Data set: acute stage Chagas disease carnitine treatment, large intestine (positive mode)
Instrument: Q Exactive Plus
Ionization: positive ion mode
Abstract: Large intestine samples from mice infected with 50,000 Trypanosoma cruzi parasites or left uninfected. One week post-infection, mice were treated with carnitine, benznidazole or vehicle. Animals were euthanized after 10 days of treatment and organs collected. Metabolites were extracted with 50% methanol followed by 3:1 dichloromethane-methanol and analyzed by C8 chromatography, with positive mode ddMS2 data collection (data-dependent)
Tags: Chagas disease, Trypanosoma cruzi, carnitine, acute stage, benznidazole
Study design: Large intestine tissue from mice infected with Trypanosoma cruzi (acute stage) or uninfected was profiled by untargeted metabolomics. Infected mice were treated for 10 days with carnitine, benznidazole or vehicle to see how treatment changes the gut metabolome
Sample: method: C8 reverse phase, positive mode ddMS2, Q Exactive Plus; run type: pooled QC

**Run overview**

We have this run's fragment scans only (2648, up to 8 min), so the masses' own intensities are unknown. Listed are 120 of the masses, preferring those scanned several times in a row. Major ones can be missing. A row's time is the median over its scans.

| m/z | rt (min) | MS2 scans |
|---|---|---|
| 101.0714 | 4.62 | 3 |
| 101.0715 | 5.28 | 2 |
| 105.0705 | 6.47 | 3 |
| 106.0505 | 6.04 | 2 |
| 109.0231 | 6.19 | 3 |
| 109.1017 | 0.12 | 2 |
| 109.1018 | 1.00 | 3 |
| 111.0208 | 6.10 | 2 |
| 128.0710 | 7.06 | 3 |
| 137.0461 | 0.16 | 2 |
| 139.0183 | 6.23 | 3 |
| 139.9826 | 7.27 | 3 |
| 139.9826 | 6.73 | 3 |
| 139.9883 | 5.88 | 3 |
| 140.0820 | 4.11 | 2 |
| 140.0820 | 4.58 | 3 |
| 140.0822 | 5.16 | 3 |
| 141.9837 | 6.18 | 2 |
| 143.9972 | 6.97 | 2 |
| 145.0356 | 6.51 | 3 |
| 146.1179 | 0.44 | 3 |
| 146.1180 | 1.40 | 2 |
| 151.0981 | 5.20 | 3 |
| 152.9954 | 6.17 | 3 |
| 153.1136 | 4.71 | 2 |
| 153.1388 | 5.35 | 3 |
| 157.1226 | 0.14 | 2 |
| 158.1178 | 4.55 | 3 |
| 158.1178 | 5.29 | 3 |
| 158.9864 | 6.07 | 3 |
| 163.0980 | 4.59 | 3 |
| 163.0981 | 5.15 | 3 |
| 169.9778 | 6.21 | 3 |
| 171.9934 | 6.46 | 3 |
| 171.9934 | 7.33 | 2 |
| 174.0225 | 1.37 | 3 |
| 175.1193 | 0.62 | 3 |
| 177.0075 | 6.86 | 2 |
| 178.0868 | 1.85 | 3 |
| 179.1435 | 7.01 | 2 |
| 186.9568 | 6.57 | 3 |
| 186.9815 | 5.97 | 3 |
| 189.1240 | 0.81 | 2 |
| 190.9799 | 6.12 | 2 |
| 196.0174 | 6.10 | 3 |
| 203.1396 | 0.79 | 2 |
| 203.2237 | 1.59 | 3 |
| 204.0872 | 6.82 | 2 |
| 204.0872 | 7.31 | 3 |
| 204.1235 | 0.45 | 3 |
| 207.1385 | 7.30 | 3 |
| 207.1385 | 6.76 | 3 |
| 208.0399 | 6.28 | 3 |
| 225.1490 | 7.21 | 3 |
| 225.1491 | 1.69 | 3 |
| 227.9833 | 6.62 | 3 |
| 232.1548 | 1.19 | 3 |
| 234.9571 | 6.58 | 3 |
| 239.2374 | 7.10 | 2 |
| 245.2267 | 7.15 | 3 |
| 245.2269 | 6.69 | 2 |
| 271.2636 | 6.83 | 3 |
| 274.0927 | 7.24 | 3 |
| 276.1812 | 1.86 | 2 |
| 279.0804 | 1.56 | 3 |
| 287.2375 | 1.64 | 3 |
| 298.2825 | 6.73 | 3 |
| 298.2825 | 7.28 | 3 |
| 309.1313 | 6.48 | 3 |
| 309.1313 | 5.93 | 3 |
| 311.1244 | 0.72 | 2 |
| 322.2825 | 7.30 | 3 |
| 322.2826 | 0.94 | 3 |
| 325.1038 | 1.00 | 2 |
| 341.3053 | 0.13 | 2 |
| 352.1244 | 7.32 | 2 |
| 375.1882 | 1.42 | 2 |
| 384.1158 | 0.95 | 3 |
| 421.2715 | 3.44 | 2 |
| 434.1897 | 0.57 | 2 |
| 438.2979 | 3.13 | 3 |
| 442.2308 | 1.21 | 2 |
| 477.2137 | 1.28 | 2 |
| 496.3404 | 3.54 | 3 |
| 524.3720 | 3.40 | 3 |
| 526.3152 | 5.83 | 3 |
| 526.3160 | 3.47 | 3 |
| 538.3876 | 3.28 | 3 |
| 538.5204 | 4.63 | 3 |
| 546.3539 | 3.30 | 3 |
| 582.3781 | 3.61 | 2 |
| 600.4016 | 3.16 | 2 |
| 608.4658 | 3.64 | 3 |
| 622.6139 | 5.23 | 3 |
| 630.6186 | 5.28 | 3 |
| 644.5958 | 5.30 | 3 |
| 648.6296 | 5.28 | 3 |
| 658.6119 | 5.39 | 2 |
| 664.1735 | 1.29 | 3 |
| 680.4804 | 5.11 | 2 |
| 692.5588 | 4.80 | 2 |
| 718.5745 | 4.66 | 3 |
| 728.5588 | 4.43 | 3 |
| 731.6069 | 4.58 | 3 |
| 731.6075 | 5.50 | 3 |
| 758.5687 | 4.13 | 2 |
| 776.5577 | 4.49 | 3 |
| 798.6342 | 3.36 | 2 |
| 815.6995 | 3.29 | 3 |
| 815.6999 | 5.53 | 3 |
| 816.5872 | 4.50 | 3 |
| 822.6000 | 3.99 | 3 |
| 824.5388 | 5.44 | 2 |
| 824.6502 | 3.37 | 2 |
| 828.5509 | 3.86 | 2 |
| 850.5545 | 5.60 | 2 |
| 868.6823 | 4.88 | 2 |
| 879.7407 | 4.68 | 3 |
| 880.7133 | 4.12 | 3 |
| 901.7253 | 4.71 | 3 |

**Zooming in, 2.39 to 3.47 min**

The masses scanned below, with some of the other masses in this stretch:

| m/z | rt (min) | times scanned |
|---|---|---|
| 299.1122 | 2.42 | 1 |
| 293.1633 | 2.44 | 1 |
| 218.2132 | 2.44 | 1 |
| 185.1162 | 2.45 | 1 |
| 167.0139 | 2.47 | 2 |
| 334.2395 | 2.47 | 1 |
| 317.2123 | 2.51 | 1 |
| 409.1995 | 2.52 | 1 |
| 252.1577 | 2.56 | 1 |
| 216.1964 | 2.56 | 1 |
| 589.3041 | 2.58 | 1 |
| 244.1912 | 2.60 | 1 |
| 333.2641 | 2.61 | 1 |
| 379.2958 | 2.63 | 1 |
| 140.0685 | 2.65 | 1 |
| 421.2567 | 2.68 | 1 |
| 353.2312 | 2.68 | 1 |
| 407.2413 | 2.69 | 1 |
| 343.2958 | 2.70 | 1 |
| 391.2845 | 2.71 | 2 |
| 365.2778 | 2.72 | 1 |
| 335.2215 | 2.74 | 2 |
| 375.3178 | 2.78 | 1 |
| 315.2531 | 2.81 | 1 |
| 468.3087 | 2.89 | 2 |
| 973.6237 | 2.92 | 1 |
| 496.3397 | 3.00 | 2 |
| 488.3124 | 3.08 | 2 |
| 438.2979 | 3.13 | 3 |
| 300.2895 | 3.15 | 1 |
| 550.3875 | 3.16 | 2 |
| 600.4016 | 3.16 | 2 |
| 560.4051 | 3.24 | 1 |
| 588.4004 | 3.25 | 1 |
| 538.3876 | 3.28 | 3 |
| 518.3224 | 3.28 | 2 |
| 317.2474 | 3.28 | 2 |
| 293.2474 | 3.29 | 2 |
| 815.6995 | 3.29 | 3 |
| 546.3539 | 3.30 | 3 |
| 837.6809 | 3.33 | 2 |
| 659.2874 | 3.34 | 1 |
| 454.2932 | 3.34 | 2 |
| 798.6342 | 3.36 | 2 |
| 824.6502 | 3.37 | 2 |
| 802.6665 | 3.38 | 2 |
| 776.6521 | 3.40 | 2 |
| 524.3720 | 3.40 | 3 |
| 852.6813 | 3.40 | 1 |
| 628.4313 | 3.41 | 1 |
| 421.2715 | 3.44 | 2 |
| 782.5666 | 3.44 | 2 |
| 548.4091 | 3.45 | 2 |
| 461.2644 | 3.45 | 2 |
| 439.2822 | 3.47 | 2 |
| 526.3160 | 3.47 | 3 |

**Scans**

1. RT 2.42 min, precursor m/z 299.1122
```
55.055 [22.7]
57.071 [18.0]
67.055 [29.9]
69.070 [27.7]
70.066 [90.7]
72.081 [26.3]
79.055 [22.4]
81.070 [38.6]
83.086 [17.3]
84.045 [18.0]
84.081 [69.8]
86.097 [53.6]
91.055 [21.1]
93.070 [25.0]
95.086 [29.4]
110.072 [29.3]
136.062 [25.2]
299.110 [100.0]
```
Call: Small ions: 110.072 C5H8N3+, 95.086 C7H11+, 93.070 C7H9+, 91.055 C7H7+, 86.097 C5H12N+, 84.081 C5H10N+, 84.045 C4H6NO+, 83.086 C6H11+, 81.070 C6H9+, 79.055 C6H7+, 72.081 C4H10N+, 70.066 C4H8N+, 69.070 C5H9+, 67.055 C5H7+, 57.071 C4H9+, 55.055 C4H7+. Possible markers: 110.072 (histidine immonium), 91.055 (benzyl or tropylium), 86.097 (leucine or isoleucine immonium).

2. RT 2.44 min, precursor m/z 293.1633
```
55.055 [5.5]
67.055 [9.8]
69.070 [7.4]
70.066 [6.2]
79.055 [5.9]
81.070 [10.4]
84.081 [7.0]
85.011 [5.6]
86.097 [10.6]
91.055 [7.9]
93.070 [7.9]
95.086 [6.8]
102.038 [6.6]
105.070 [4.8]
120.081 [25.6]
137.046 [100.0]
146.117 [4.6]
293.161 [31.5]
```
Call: Small ions: 120.081 C8H10N+, 95.086 C7H11+, 93.070 C7H9+, 91.055 C7H7+, 86.097 C5H12N+, 84.081 C5H10N+, 81.070 C6H9+, 79.055 C6H7+, 70.066 C4H8N+, 69.070 C5H9+, 67.055 C5H7+, 55.055 C4H7+. Possible markers: 120.081 (phenylalanine immonium).

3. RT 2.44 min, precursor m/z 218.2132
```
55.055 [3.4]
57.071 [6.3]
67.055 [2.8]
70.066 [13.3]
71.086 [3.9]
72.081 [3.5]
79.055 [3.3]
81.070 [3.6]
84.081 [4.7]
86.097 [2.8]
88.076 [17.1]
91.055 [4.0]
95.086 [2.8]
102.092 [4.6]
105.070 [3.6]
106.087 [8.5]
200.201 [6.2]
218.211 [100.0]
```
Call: Best ion formula, uncertain: C12H28NO2+.
Assigned peaks: 218.211 = precursor; 200.201 = C12H26NO+ loss of H2O; 106.087 = C4H12NO2+ loss of C8H16; 102.092 = C5H12NO+ loss of C7H16O; 95.086 = C7H11+; 88.076 = C4H10NO+ loss of C8H18O; 86.097 = C5H12N+ loss of C7H16O2; 84.081 = C5H10N+; 81.070 = C6H9+; 79.055 = C6H7+; 72.081 = C4H10N+ loss of C8H18O2; 71.086 = C5H11+ loss of C7H17NO2; 70.066 = C4H8N+; 67.055 = C5H7+; 57.071 = C4H9+ loss of C8H19NO2; 55.055 = C4H7+

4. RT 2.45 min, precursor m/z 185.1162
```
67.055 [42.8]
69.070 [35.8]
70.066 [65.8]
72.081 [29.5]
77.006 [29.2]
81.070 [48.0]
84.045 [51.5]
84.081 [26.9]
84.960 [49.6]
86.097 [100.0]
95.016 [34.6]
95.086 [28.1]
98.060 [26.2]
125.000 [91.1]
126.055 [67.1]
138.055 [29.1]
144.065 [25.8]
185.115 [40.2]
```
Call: Small ions: 95.086 C7H11+, 81.070 C6H9+, 69.070 C5H9+, 67.055 C5H7+.

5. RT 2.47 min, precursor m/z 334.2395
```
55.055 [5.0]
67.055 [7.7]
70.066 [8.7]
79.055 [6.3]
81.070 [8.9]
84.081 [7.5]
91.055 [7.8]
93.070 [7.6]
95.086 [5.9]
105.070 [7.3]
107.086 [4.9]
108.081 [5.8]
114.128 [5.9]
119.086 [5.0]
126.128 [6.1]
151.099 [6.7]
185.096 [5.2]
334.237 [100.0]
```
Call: Best ion formula, uncertain: C20H32NO3+.
Assigned peaks: 334.237 = precursor; 151.099 = C9H13NO+•; 126.128 = C8H16N+; 119.086 = C9H11+; 114.128 = C7H16N+; 108.081 = C7H10N+; 107.086 = C8H11+; 105.070 = C8H9+; 95.086 = C7H11+; 93.070 = C7H9+; 91.055 = C7H7+; 84.081 = C5H10N+; 81.070 = C6H9+; 79.055 = C6H7+; 70.066 = C4H8N+; 67.055 = C5H7+; 55.055 = C4H7+

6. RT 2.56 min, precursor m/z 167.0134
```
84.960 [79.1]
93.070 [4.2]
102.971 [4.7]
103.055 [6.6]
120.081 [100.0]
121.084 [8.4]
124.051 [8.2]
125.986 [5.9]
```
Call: Probably not a sample metabolite as such: calcium adduct ion, CaC5H7N2O2+. This scan alone may not settle the call.

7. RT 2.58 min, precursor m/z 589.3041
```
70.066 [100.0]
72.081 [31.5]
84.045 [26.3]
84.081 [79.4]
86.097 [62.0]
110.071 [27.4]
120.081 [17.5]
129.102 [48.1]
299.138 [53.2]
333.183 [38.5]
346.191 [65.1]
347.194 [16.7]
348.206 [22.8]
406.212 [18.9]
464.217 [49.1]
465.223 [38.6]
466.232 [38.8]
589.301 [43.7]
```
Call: Likely formula C33H40N4O6 ([M+H]+, ion C33H41N4O6+). This scan alone may not settle the call.
Assigned peaks: 589.301 = precursor; 464.217 = C26H30N3O5+ loss of C7H11NO; 406.212 = C24H28N3O3+ loss of C9H13NO3; 348.206 = C22H26N3O+; 346.191 = C22H24N3O+; 333.183 = C18H25N2O4+; 299.138 = C17H19N2O3+; 129.102 = C6H13N2O+; 120.081 = C8H10N+; 110.071 = C5H8N3+; 86.097 = C5H12N+; 84.081 = C5H10N+; 84.045 = C4H6NO+; 72.081 = C4H10N+; 70.066 = C4H8N+

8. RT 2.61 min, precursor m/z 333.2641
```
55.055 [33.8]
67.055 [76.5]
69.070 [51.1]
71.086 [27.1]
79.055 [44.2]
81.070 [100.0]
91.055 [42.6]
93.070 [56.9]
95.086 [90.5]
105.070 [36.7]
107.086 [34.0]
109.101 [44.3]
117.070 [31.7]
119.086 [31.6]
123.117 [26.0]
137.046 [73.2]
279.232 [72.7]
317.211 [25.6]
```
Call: Neutral losses: 3 H2O to 279.232. Small ions: 123.117 C9H15+, 119.086 C9H11+, 117.070 C9H9+, 109.101 C8H13+, 107.086 C8H11+, 105.070 C8H9+, 95.086 C7H11+, 93.070 C7H9+, 91.055 C7H7+, 81.070 C6H9+, 79.055 C6H7+, 71.086 C5H11+, 69.070 C5H9+, 67.055 C5H7+, 55.055 C4H7+. Possible markers: 91.055 (benzyl or tropylium).

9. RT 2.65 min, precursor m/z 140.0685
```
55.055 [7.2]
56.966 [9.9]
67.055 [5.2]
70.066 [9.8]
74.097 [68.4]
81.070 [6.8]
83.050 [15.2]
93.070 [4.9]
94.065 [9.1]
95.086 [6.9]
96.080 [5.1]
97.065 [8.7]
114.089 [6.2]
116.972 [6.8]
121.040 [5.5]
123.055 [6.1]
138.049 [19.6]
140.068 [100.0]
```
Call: Best ion formula, uncertain: C5H11NNaO2+. This spectrum alone may not be enough to confirm it.

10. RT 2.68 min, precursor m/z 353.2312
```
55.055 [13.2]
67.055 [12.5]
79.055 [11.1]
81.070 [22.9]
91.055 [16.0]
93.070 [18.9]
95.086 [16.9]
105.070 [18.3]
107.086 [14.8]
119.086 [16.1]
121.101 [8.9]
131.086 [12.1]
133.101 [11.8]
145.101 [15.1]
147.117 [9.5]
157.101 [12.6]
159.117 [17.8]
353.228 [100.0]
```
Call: Small ions: 159.117 C12H15+, 157.101 C12H13+, 147.117 C11H15+, 145.101 C11H13+, 133.101 C10H13+, 131.086 C10H11+, 121.101 C9H13+, 119.086 C9H11+, 107.086 C8H11+, 105.070 C8H9+, 95.086 C7H11+, 93.070 C7H9+, 91.055 C7H7+, 81.070 C6H9+, 79.055 C6H7+, 67.055 C5H7+, 55.055 C4H7+. Possible markers: 91.055 (benzyl or tropylium).

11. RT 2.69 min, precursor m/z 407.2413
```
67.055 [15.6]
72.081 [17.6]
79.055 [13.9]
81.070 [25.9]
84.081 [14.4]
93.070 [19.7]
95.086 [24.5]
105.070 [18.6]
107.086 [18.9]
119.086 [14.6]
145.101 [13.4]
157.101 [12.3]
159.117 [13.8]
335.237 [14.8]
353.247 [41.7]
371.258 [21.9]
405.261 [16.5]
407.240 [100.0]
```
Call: Small ions: 159.117 C12H15+, 157.101 C12H13+, 145.101 C11H13+, 119.086 C9H11+, 107.086 C8H11+, 105.070 C8H9+, 95.086 C7H11+, 93.070 C7H9+, 84.081 C5H10N+, 81.070 C6H9+, 79.055 C6H7+, 72.081 C4H10N+, 67.055 C5H7+. Possible markers: 84.081 (lysine or pipecolate immonium).

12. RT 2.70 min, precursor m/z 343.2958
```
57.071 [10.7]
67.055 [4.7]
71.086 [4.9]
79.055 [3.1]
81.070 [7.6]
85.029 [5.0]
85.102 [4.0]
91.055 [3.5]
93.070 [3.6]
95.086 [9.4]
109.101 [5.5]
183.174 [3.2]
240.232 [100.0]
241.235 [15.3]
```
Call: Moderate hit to Lauramidopropyl betaine, CCCCCCCCCCCC(=O)NCCC[N+](C)(C)CC(=O)[O-]; C19H38N2O3 as [M+H]+. The formula is firmer than the structure. Chain isomers are possible.
Assigned peaks: 240.232 = C15H30NO+ loss of C4H9NO2; 183.174 = C12H23O+ loss of C7H16N2O2; 109.101 = C8H13+; 95.086 = C7H11+; 85.102 = C6H13+; 81.070 = C6H9+; 71.086 = C5H11+; 67.055 = C5H7+; 57.071 = C4H9+

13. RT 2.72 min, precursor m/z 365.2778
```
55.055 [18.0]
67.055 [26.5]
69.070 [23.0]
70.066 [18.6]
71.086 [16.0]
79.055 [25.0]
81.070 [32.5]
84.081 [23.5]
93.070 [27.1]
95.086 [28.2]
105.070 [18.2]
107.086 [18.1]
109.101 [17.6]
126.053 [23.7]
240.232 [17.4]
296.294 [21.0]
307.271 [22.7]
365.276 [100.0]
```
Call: Comes out with scan 12, and the two masses fit one molecule, C19H38N2O3, as [M+H]+ there and [M+Na]+ here. From this scan alone: Small ions: 109.101 C8H13+, 107.086 C8H11+, 105.070 C8H9+, 95.086 C7H11+, 93.070 C7H9+, 84.081 C5H10N+, 81.070 C6H9+, 79.055 C6H7+, 71.086 C5H11+, 70.066 C4H8N+, 69.070 C5H9+, 67.055 C5H7+, 55.055 C4H7+. Possible markers: 84.081 (lysine or pipecolate immonium), 70.066 (proline immonium).

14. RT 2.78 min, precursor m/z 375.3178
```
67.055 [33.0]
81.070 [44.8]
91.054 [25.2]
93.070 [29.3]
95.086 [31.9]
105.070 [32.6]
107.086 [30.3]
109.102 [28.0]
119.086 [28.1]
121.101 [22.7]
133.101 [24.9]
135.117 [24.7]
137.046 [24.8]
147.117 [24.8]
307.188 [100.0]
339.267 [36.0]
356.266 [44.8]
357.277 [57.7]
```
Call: Small ions: 147.117 C11H15+, 135.117 C10H15+, 133.101 C10H13+, 121.101 C9H13+, 119.086 C9H11+, 109.102 C8H13+, 107.086 C8H11+, 105.070 C8H9+, 95.086 C7H11+, 93.070 C7H9+, 91.054 C7H7+, 81.070 C6H9+, 67.055 C5H7+. Possible markers: 91.054 (benzyl or tropylium).

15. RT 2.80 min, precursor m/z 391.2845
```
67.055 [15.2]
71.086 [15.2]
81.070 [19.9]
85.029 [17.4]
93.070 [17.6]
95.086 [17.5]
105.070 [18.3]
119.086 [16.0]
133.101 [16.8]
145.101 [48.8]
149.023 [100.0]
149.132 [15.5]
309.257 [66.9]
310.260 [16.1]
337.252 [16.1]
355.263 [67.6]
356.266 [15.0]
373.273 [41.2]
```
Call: Likely 12-Ketolithocholic acid, CC(CCC(=O)O)C1CCC2C3CCC4CC(O)CCC4(C)C3CC(=O)C12C or a close isomer (C24H38O4, [M+H]+).
Assigned peaks: 373.273 = C24H37O3+ loss of H2O; 355.263 = C24H35O2+ loss of 2 H2O; 337.252 = C24H33O+ loss of 3 H2O; 309.257 = C23H33+; 149.132 = C11H17+; 149.023 = C8H5O3+; 145.101 = C11H13+; 133.101 = C10H13+; 119.086 = C9H11+; 105.070 = C8H9+; 95.086 = C7H11+; 93.070 = C7H9+; 85.029 = C4H5O2+; 81.070 = C6H9+; 71.086 = C5H11+; 67.055 = C5H7+
Chance of each structure for C24H38O4 [M+H]+: 0.28 12-Ketolithocholic acid, CC(CCC(=O)O)C1CCC2C3CCC4CC(O)CCC4(C)C3CC(=O)C12C; 0.12 3beta-Hydroxy-11-oxo-5beta-cholan-24-oic Acid, CC(CCC(=O)O)C1CCC2C3CCC4CC(O)CCC4(C)C3C(=O)CC12C; 0.06 3alpha,7beta-Dihydroxy-5beta-chol-22-en-24-oic Acid, CC(C=CC(=O)O)C1CCC2C3C(O)CC4CC(O)CCC4(C)C3CCC12C; 0.05 7beta-Hydroxy-12-oxo-5beta-cholan-24-oic Acid, CC(CCC(=O)O)C1CCC2C3C(O)CC4CCCCC4(C)C3CC(=O)C12C; 0.49 not listed

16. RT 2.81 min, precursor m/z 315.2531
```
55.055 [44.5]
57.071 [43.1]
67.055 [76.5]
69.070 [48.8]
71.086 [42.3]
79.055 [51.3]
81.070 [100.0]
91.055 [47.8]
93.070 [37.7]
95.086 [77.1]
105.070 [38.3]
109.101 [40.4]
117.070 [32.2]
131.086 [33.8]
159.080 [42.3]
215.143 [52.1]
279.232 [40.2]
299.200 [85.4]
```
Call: Neutral losses: 2 H2O to 279.232. Small ions: 109.101 C8H13+, 105.070 C8H9+, 95.086 C7H11+, 93.070 C7H9+, 91.055 C7H7+, 81.070 C6H9+, 79.055 C6H7+, 71.086 C5H11+, 69.070 C5H9+, 67.055 C5H7+, 57.071 C4H9+, 55.055 C4H7+. Possible markers: 91.055 (benzyl or tropylium).

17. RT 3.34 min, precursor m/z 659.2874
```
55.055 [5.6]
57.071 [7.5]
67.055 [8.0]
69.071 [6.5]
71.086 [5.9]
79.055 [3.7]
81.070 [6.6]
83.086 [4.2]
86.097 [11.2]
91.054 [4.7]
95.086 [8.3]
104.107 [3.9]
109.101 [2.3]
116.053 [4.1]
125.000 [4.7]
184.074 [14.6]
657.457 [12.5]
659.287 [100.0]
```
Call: Small ions: 109.101 C8H13+, 104.107 C5H14NO+, 95.086 C7H11+, 91.054 C7H7+, 86.097 C5H12N+, 83.086 C6H11+, 81.070 C6H9+, 79.055 C6H7+, 71.086 C5H11+, 69.071 C5H9+, 67.055 C5H7+, 57.071 C4H9+, 55.055 C4H7+. Possible markers: 104.107 (choline), 91.054 (benzyl or tropylium).

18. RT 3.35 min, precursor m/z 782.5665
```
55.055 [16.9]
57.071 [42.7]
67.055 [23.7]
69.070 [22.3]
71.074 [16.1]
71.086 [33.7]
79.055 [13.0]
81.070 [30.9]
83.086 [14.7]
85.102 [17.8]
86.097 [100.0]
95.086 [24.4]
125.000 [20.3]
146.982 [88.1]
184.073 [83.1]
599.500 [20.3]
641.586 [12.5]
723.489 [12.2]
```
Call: Likely formula C42H82NO8P ([M+Na]+, ion C42H82NNaO8P+). Class: Glycerophospholipids.
Assigned peaks: 641.586 = C41H78NaO3+ loss of CH4NO5P; 146.982 = C2H5NaO4P+; 95.086 = C7H11+; 86.097 = C5H12N+; 85.102 = C6H13+; 83.086 = C6H11+; 81.070 = C6H9+; 79.055 = C6H7+; 71.086 = C5H11+; 69.070 = C5H9+; 67.055 = C5H7+; 57.071 = C4H9+; 55.055 = C4H7+

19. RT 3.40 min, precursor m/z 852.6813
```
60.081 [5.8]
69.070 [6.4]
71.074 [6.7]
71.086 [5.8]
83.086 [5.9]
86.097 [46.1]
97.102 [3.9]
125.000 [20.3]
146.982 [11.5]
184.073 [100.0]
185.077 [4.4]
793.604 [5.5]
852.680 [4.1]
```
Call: Tentatively the lipid PC O-42:4 (C50H94NO7P, [M+H]+).
Assigned peaks: 852.680 = precursor; 184.073 = C5H15NO4P+; 125.000 = C2H6O4P+; 86.097 = C5H12N+; 83.086 = C6H11+; 71.086 = C5H11+; 69.070 = C5H9+; 60.081 = C3H10N+

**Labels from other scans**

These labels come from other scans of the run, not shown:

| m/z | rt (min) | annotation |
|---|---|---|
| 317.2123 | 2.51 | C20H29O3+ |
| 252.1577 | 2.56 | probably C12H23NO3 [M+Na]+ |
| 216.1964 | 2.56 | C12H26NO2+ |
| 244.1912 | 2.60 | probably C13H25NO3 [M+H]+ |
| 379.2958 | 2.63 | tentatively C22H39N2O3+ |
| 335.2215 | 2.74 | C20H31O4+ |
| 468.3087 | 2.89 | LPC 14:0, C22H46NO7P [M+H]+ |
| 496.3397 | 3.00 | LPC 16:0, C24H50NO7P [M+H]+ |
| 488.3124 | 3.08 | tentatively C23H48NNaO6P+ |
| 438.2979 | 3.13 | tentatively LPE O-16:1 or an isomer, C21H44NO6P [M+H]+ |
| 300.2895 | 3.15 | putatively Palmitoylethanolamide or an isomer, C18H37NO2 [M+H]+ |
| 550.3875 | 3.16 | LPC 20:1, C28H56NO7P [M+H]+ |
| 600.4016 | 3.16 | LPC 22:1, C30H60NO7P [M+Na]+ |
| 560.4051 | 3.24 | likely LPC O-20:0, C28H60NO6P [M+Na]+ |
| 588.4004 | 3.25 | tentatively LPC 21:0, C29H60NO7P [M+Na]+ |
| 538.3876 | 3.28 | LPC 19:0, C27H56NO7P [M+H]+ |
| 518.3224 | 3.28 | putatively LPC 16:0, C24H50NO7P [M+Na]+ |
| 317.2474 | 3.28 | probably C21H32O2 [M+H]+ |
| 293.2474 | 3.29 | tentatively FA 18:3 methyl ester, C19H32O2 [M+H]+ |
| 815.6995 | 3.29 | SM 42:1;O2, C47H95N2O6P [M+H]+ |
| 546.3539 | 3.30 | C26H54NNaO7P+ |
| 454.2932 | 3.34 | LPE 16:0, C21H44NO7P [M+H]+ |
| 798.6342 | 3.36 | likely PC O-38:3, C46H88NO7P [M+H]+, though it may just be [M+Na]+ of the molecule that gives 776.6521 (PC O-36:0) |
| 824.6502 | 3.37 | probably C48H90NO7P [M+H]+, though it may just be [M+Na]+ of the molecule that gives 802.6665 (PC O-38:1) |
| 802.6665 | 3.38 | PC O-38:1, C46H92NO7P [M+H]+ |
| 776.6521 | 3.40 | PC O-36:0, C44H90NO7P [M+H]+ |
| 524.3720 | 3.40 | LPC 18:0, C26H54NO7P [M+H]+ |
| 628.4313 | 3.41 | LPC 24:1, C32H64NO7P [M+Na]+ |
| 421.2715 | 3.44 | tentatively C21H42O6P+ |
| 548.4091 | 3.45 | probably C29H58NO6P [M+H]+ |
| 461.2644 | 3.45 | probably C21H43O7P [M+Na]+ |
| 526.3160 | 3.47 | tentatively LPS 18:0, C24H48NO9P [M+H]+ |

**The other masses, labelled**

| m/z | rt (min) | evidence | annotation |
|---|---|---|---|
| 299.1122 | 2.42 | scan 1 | not assigned |
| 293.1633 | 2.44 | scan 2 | not assigned |
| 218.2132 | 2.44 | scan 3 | tentatively C12H28NO2+ |
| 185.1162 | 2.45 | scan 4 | not assigned |
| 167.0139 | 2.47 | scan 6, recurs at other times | probably a calcium adduct ion (perhaps background, or a peak's tail) |
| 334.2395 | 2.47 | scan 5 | tentatively C20H32NO3+ |
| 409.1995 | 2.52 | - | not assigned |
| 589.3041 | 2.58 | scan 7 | probably C33H40N4O6 [M+H]+ |
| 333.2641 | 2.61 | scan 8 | not assigned |
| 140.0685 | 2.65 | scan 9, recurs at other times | tentatively C5H11NNaO2+ (perhaps background, or a peak's tail) |
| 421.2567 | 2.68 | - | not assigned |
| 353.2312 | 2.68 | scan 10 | not assigned |
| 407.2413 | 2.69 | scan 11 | not assigned |
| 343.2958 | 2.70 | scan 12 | tentatively Lauramidopropyl betaine or an isomer, C19H38N2O3 [M+H]+, usually a lab contaminant |
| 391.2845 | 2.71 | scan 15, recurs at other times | likely 12-Ketolithocholic acid or an isomer, C24H38O4 [M+H]+ (perhaps background, or a peak's tail) |
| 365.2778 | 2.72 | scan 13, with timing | probably [M+Na]+ of the molecule that gives 343.2958 (tentatively Lauramidopropyl betaine or an isomer), usually a lab contaminant |
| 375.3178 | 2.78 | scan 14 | not assigned |
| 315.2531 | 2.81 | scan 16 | not assigned |
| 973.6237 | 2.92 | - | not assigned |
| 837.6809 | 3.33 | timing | probably [M+Na]+ of the molecule that gives 815.6995 (SM 42:1;O2) |
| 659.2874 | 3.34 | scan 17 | not assigned |
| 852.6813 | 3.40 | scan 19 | tentatively PC O-42:4, C50H94NO7P [M+H]+ |
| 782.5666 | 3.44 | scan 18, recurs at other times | probably C42H82NO8P [M+Na]+ (perhaps background, or a peak's tail) |
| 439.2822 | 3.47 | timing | probably [M+H]+ of the molecule that gives 461.2644 (C21H43O7P) |

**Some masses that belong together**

- At 2.70 min, 2 masses probably come from one molecule, tentatively Lauramidopropyl betaine or an isomer (C19H38N2O3), usually a lab contaminant: 343.2958 [M+H]+ and 365.2778 [M+Na]+.
- At 3.29 min, 2 masses probably come from one molecule, SM 42:1;O2 (C47H95N2O6P): 815.6995 [M+H]+ and 837.6809 [M+Na]+.
- At 3.45 min, 2 masses probably come from one molecule, C21H43O7P: 461.2644 [M+Na]+ and 439.2822 [M+H]+.